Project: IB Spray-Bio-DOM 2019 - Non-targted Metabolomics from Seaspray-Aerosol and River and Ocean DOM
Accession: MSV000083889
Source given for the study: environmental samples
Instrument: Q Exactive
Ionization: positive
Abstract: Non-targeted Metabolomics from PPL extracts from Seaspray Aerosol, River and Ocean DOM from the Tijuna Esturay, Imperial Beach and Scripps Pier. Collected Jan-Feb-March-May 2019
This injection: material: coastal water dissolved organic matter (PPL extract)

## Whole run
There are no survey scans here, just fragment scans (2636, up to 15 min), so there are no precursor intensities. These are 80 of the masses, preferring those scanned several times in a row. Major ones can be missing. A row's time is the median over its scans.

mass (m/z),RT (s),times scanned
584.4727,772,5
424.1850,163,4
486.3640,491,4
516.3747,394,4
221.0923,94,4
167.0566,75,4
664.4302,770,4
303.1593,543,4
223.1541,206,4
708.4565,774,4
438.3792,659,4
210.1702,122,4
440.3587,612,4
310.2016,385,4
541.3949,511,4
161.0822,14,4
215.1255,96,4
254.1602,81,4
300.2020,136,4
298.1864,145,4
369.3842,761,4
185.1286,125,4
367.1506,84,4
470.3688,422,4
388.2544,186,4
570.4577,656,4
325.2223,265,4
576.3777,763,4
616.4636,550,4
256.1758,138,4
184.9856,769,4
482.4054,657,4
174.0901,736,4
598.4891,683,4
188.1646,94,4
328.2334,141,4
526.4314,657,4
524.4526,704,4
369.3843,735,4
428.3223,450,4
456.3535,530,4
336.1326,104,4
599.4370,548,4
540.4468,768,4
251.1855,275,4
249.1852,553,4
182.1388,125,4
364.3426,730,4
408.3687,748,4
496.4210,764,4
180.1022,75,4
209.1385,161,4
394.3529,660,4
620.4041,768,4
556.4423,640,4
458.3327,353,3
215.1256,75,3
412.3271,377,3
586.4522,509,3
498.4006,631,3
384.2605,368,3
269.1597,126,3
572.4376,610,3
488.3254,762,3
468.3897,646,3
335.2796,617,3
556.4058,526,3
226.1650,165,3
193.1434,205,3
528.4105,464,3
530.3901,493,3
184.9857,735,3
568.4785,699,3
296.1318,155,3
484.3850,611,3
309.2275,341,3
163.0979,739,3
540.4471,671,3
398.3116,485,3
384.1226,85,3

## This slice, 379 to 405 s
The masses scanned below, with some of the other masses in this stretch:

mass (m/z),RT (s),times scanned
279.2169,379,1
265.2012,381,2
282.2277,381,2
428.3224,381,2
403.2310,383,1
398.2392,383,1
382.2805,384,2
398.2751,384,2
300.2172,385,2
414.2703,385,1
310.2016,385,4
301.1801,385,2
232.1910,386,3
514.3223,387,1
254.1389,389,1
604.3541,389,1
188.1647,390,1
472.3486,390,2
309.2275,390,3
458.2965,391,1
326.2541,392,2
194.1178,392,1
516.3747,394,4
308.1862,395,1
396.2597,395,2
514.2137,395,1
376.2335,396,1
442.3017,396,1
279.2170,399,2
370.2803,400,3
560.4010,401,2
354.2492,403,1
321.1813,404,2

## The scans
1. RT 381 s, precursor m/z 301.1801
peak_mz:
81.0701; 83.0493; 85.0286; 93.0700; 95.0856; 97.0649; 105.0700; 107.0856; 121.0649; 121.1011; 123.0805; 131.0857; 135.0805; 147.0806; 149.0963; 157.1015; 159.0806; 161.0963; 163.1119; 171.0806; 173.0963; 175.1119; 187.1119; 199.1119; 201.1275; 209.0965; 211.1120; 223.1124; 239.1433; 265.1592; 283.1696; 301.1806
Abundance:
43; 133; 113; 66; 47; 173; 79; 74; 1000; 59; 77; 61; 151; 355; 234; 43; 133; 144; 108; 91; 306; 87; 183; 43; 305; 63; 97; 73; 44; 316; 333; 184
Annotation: Likely formula C19H24O3 ([M+H]+, ion C19H25O3+). Class: Steroids and steroid derivatives.
Fragment ions:
81.0701: C6H9+
83.0493: C5H7O+
85.0286: C4H5O2+
93.0700: C7H9+
95.0856: C7H11+
97.0649: C6H9O+
105.0700: C8H9+
107.0856: C8H11+
121.0649: C8H9O+
121.1011: C9H13+
123.0805: C8H11O+
131.0857: C10H11+
135.0805: C9H11O+
147.0806: C10H11O+
149.0963: C10H13O+
157.1015: C12H13+
159.0806: C11H11O+
161.0963: C11H13O+
163.1119: C11H15O+
171.0806: C12H11O+
173.0963: C12H13O+
175.1119: C12H15O+
187.1119: C13H15O+
199.1119: C14H15O+
201.1275: C14H17O+
211.1120: C15H15O+ loss of C4H10O2
223.1124: C16H15O+
239.1433: C17H19O+ loss of C2H6O2
265.1592: C19H21O+ loss of 2 H2O
283.1696: C19H23O2+ loss of H2O
301.1806: C19H25O3+ precursor
Chance of each structure for C19H24O3 [M+H]+:
14% CC12C=CC(=O)C=C1CCC1C2C(O)CC2(C)C(=O)CCC12
4% CC12C=CC(=O)CC1=CC(O)C1C2CCC2(C)C(=O)CCC12
3% CC12C=CC(=O)C=C1CCC1C2CC(O)C2(C)C(=O)CCC12
3% 14-Hydroxyandrosta-1,4-diene-3,17-dione, CC12C=CC(=O)C=C1CCC1C2CCC2(C)C(=O)CCC12O
76% not listed

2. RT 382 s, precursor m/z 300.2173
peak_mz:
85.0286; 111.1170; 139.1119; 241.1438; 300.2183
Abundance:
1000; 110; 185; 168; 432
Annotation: acylcarnitine; CAR 9:1; C16H29NO4; [M+H]+.
Fragment ions:
85.0286: C4H5O2+
111.1170: C8H15+
139.1119: C9H15O+
241.1438: C13H21O4+ loss of C3H9N
300.2183: C16H30NO4+ precursor

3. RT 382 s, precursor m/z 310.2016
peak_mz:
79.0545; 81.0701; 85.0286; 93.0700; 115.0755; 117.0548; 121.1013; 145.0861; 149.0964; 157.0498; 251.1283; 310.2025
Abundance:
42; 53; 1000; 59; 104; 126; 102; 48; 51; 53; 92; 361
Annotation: [M+H]+ of CAR 10:3, C17H27NO4 (rule-based lipid annotation).
Fragment ions:
79.0545: C6H7+
81.0701: C6H9+
85.0286: C4H5O2+
93.0700: C7H9+
115.0755: C6H11O2+
117.0548: C5H9O3+
121.1013: C9H13+
145.0861: C7H13O3+
149.0964: C10H13O+
157.0498: C7H9O4+
251.1283: C14H19O4+ loss of C3H9N
310.2025: C17H28NO4+ precursor

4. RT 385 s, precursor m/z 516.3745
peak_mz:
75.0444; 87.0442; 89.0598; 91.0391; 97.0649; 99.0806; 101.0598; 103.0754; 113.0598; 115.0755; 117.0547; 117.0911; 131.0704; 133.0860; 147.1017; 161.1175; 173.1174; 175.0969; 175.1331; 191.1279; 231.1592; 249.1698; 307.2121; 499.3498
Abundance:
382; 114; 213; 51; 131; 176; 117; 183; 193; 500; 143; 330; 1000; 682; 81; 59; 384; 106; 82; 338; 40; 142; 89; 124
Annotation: Likely formula C24H50O10 ([M+NH4]+, ion C24H54NO10+).
Fragment ions:
75.0444: C3H7O2+
87.0442: C4H7O2+
89.0598: C4H9O2+
91.0391: C3H7O3+
97.0649: C6H9O+
99.0806: C6H11O+
101.0598: C5H9O2+
103.0754: C5H11O2+
113.0598: C6H9O2+
115.0755: C6H11O2+
117.0547: C5H9O3+
117.0911: C6H13O2+
131.0704: C6H11O3+
147.1017: C7H15O3+
161.1175: C8H17O3+
173.1174: C9H17O3+
175.0969: C8H15O4+
175.1331: C9H19O3+
191.1279: C9H19O4+
231.1592: C12H23O4+
249.1698: C12H25O5+
499.3498: C24H51O10+ loss of NH3

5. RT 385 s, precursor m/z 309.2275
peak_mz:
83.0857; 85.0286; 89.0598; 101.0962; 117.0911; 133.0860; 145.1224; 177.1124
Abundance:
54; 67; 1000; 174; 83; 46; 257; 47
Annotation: Likely formula C15H32O6 ([M+H]+, ion C15H33O6+). Class: Organooxygen compounds.
Fragment ions:
83.0857: C6H11+
85.0286: C4H5O2+
89.0598: C4H9O2+
101.0962: C6H13O+
117.0911: C6H13O2+
145.1224: C8H17O2+
177.1124: C8H17O4+
Chance of each structure for C15H32O6 [M+H]+:
9% CCCCOCCOCCOCCOCCOCCCO (in silico)
6% CCCCOCCOCCOCCOCCOCC(C)O (in silico)
85% not listed

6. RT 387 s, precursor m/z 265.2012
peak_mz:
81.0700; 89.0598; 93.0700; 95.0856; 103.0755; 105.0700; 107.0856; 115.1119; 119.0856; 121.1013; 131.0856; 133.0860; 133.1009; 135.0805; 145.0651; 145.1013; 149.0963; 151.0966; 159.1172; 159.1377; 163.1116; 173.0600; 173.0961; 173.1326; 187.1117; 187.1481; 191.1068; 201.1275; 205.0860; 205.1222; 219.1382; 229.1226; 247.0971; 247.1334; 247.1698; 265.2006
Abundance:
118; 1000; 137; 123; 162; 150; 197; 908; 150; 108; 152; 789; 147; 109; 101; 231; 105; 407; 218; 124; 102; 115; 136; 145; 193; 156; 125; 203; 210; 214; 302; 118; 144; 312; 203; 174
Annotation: Likely formula C13H28O5 ([M+H]+, ion C13H29O5+). Class: Organooxygen compounds.
Fragment ions:
81.0700: C6H9+
89.0598: C4H9O2+
93.0700: C7H9+
95.0856: C7H11+
103.0755: C5H11O2+
105.0700: C8H9+
107.0856: C8H11+
115.1119: C7H15O+
119.0856: C9H11+
121.1013: C9H13+
131.0856: C10H11+
135.0805: C9H11O+
145.1013: C11H13+
149.0963: C10H13O+
151.0966: C6H15O4+
159.1377: C9H19O2+
163.1116: C11H15O+
265.2006: C13H29O5+ precursor
Chance of each structure for C13H28O5 [M+H]+:
10% 2-[2-[2-(1-butoxypropan-2-yloxy)ethoxy]ethoxy]ethanol, CCCCOCC(C)OCCOCCOCCO
3% CCCCOCCCOCCOCCOCCO (in silico)
87% not listed

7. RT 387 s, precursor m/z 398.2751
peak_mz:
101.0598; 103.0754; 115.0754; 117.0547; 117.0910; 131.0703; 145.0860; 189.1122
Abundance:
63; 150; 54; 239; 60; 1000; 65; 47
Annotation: Likely formula C18H36O8 ([M+NH4]+, ion C18H40NO8+).
Fragment ions:
101.0598: C5H9O2+
103.0754: C5H11O2+
115.0754: C6H11O2+
117.0547: C5H9O3+
117.0910: C6H13O2+
131.0703: C6H11O3+
145.0860: C7H13O3+
189.1122: C9H17O4+

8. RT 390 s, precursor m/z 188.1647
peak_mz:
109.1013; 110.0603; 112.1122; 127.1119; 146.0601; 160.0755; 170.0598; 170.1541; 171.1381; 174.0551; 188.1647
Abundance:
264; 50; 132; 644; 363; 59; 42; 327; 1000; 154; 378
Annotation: [M+H]+ of C10H21NO2; best candidate, uncertain: NAE 8:0, CCCCCCCC(=O)NCCO.
Fragment ions:
109.1013: C8H13+
112.1122: C7H14N+ loss of C3H8O2
127.1119: C8H15O+ loss of C2H7NO
170.1541: C10H20NO+ loss of H2O
171.1381: C10H19O2+ loss of NH3
188.1647: C10H22NO2+ precursor
Chance of each structure for C10H21NO2 [M+H]+:
54% NAE 8:0, CCCCCCCC(=O)NCCO
3% 2-aminoethyl octanoate, CCCCCCCC(=O)OCCN (in silico)
43% not listed

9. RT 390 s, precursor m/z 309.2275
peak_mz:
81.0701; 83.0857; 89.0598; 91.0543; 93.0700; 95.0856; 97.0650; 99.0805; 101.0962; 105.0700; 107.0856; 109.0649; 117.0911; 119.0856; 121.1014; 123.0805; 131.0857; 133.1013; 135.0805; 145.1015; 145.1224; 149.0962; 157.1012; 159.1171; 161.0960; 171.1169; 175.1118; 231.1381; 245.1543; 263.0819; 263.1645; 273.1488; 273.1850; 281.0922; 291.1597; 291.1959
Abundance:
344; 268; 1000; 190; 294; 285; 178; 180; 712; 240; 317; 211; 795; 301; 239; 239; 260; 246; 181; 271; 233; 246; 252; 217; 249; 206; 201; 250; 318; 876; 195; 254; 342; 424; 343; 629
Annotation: Ion formula probably C15H33O6+.
Fragment ions:
81.0701: C6H9+
83.0857: C6H11+
89.0598: C4H9O2+
91.0543: C7H7+
93.0700: C7H9+
95.0856: C7H11+
97.0650: C6H9O+
99.0805: C6H11O+
101.0962: C6H13O+
105.0700: C8H9+
107.0856: C8H11+
109.0649: C7H9O+
117.0911: C6H13O2+
119.0856: C9H11+
121.1014: C9H13+
123.0805: C8H11O+
131.0857: C10H11+
135.0805: C9H11O+
145.1015: C11H13+
145.1224: C8H17O2+
149.0962: C10H13O+
157.1012: C12H13+
159.1171: C12H15+
161.0960: C11H13O+

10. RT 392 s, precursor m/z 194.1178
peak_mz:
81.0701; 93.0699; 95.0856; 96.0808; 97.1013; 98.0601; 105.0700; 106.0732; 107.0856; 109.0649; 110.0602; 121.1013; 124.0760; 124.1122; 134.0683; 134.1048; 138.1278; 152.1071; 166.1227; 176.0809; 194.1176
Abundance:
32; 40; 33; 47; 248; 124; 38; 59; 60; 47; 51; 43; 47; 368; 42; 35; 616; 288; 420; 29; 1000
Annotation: Composition C11H16NO2+; not identified further.
Fragment ions:
81.0701: C6H9+
93.0699: C7H9+
95.0856: C7H11+ loss of C4H5NO2
96.0808: C6H10N+ loss of C5H6O2
97.1013: C7H13+ loss of C4H3NO2
98.0601: C5H8NO+ loss of C6H8O
105.0700: C8H9+ loss of C3H7NO2
107.0856: C8H11+ loss of C3H5NO2
109.0649: C7H9O+ loss of C4H7NO
110.0602: C6H8NO+ loss of C5H8O
121.1013: C9H13+ loss of C2H3NO2
124.0760: C7H10NO+ loss of C4H6O
124.1122: C8H14N+ loss of C3H2O2
138.1278: C9H16N+ loss of C2O2
152.1071: C9H14NO+ loss of C2H2O
166.1227: C10H16NO+ loss of CO
194.1176: C11H16NO2+ precursor

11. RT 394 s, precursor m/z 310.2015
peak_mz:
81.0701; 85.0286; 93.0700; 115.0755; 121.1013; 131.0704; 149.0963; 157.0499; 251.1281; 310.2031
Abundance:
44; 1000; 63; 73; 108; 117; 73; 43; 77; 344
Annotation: [M+H]+ of CAR 10:3, C17H27NO4 (rule-based lipid annotation).
Fragment ions:
81.0701: C6H9+
85.0286: C4H5O2+
93.0700: C7H9+
115.0755: C6H11O2+
121.1013: C9H13+
131.0704: C6H11O3+
149.0963: C10H13O+
157.0499: C7H9O4+
251.1281: C14H19O4+ loss of C3H9N
310.2031: C17H28NO4+ precursor

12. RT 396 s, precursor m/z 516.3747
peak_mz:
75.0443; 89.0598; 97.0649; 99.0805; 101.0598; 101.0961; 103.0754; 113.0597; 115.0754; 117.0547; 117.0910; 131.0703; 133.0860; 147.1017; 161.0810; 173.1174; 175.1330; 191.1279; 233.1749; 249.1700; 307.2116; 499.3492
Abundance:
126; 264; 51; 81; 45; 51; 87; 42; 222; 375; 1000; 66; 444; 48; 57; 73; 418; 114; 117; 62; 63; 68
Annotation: Likely formula C24H50O10 ([M+NH4]+, ion C24H54NO10+). Class: Organooxygen compounds.
Fragment ions:
75.0443: C3H7O2+
89.0598: C4H9O2+
97.0649: C6H9O+
99.0805: C6H11O+
101.0598: C5H9O2+
101.0961: C6H13O+
103.0754: C5H11O2+
113.0597: C6H9O2+
115.0754: C6H11O2+
117.0547: C5H9O3+
117.0910: C6H13O2+
131.0703: C6H11O3+
147.1017: C7H15O3+
161.0810: C7H13O4+
173.1174: C9H17O3+
175.1330: C9H19O3+
191.1279: C9H19O4+
233.1749: C12H25O4+
249.1700: C12H25O5+
499.3492: C24H51O10+ loss of NH3

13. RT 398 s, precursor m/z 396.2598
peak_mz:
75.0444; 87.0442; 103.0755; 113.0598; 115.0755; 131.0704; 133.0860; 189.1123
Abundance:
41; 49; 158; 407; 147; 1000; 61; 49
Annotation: Ion formula probably C18H38NO8+.
Fragment ions:
75.0444: C3H7O2+
87.0442: C4H7O2+
103.0755: C5H11O2+
113.0598: C6H9O2+
115.0755: C6H11O2+
131.0704: C6H11O3+
189.1123: C9H17O4+

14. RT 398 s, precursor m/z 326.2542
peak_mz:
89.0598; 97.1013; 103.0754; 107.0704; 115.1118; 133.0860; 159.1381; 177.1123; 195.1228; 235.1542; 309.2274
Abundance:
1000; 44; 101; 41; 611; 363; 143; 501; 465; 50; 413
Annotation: This mass peaks at the same time as that of scan 5, and together they fit one molecule, C15H32O6, as [M+H]+ there and [M+NH4]+ here. That would make the ion C15H36NO6+.
Fragment ions:
89.0598: C4H9O2+
97.1013: C7H13+
103.0754: C5H11O2+
107.0704: C4H11O3+
115.1118: C7H15O+
159.1381: C9H19O2+
177.1123: C8H17O4+
195.1228: C8H19O5+
309.2274: C15H33O6+ loss of NH3
Chance of each structure for C15H32O6 [M+NH4]+:
25% CCCCOCC(C)OCCOCCOCCOCCO
9% CCCCOCCCOCCOCCOCCOCCO (in silico)
66% not listed

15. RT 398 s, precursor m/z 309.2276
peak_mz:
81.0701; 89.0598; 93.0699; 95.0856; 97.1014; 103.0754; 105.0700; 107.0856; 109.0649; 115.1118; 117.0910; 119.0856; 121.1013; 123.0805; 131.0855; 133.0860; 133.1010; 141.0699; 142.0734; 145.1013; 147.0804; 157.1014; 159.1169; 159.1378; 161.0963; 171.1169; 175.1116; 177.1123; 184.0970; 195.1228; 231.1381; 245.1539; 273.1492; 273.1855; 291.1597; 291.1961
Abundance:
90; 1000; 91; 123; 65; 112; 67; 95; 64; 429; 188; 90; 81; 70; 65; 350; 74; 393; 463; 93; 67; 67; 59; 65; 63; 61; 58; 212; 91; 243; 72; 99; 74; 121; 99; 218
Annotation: Likely formula C15H32O6 ([M+H]+, ion C15H33O6+). Class: Organooxygen compounds.
Fragment ions:
81.0701: C6H9+
89.0598: C4H9O2+
93.0699: C7H9+
95.0856: C7H11+
97.1014: C7H13+
103.0754: C5H11O2+
105.0700: C8H9+
107.0856: C8H11+
109.0649: C7H9O+
115.1118: C7H15O+
117.0910: C6H13O2+
119.0856: C9H11+
121.1013: C9H13+
123.0805: C8H11O+
131.0855: C10H11+
145.1013: C11H13+
147.0804: C10H11O+
157.1014: C12H13+
159.1169: C12H15+
159.1378: C9H19O2+
161.0963: C11H13O+
177.1123: C8H17O4+
195.1228: C8H19O5+
Chance of each structure for C15H32O6 [M+H]+:
8% 2-[2-[2-[2-(2-pentoxyethoxy)ethoxy]ethoxy]ethoxy]ethanol, CCCCCOCCOCCOCCOCCOCCO
4% CCC(C)COCCOCCOCCOCCOCCO
88% not listed

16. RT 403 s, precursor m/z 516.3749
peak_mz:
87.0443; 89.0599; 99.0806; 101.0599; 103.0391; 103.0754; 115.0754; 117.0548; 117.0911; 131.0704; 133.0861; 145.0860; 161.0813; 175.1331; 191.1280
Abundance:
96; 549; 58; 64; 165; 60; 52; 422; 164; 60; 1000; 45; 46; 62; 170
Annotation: Likely formula C24H50O10 ([M+NH4]+, ion C24H54NO10+). Class: Organooxygen compounds.
Fragment ions:
87.0443: C4H7O2+
89.0599: C4H9O2+
99.0806: C6H11O+
101.0599: C5H9O2+
103.0391: C4H7O3+
103.0754: C5H11O2+
115.0754: C6H11O2+
117.0548: C5H9O3+
117.0911: C6H13O2+
131.0704: C6H11O3+
145.0860: C7H13O3+
161.0813: C7H13O4+
175.1331: C9H19O3+
191.1280: C9H19O4+

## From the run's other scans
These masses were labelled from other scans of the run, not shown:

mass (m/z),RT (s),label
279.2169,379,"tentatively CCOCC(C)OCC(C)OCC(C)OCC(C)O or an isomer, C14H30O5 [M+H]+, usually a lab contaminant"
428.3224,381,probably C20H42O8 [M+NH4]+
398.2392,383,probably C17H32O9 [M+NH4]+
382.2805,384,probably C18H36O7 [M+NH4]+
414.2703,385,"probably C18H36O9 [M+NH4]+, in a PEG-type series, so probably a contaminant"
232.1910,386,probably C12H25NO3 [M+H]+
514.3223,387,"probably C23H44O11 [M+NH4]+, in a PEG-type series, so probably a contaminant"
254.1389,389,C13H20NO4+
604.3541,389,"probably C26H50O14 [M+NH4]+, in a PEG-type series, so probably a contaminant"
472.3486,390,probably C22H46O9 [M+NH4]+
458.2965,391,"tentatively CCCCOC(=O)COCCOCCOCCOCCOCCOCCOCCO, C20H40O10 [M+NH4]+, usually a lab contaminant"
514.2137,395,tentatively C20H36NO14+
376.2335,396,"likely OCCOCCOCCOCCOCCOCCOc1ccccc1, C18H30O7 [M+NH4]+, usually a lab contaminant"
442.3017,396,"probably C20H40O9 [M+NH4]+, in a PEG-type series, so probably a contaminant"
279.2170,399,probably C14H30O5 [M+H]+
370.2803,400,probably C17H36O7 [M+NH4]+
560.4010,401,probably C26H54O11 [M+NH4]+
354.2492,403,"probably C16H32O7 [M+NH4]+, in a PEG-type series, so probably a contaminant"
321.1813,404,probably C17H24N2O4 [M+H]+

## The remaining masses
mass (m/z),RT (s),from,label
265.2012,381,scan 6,probably C13H28O5 [M+H]+
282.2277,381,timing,probably [M+NH4]+ of the molecule that gives 265.2012 (C13H28O5)
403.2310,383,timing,"probably [M+Na]+ of the molecule that gives 398.2751 (C18H36O8), in a PEG-type series, so probably a contaminant"
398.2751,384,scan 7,"probably C18H36O8 [M+NH4]+, in a PEG-type series, so probably a contaminant"
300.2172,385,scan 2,"CAR 9:1, C16H29NO4 [M+H]+"
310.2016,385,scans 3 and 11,"CAR 10:3, C17H27NO4 [M+H]+"
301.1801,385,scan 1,probably C19H24O3 [M+H]+
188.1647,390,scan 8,"tentatively NAE 8:0, C10H21NO2 [M+H]+"
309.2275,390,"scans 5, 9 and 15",probably C15H32O6 [M+H]+
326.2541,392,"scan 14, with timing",probably [M+NH4]+ of the molecule that gives 309.2275 (C15H32O6)
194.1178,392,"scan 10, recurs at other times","C11H16NO2+ (perhaps background, or a peak's tail)"
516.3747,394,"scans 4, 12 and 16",probably C24H50O10 [M+NH4]+
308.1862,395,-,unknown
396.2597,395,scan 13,tentatively C18H38NO8+

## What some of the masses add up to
- At 381 s, 2 masses probably come from one molecule, C13H28O5: 265.2012 [M+H]+ and 282.2277 [M+NH4]+.
- At 384 s, 2 masses probably come from one molecule, C18H36O8, in a PEG-type series, so probably a contaminant: 398.2751 [M+NH4]+ and 403.2310 [M+Na]+.
- At 390 s, 2 masses probably come from one molecule, C15H32O6: 309.2275 [M+H]+ and 326.2541 [M+NH4]+.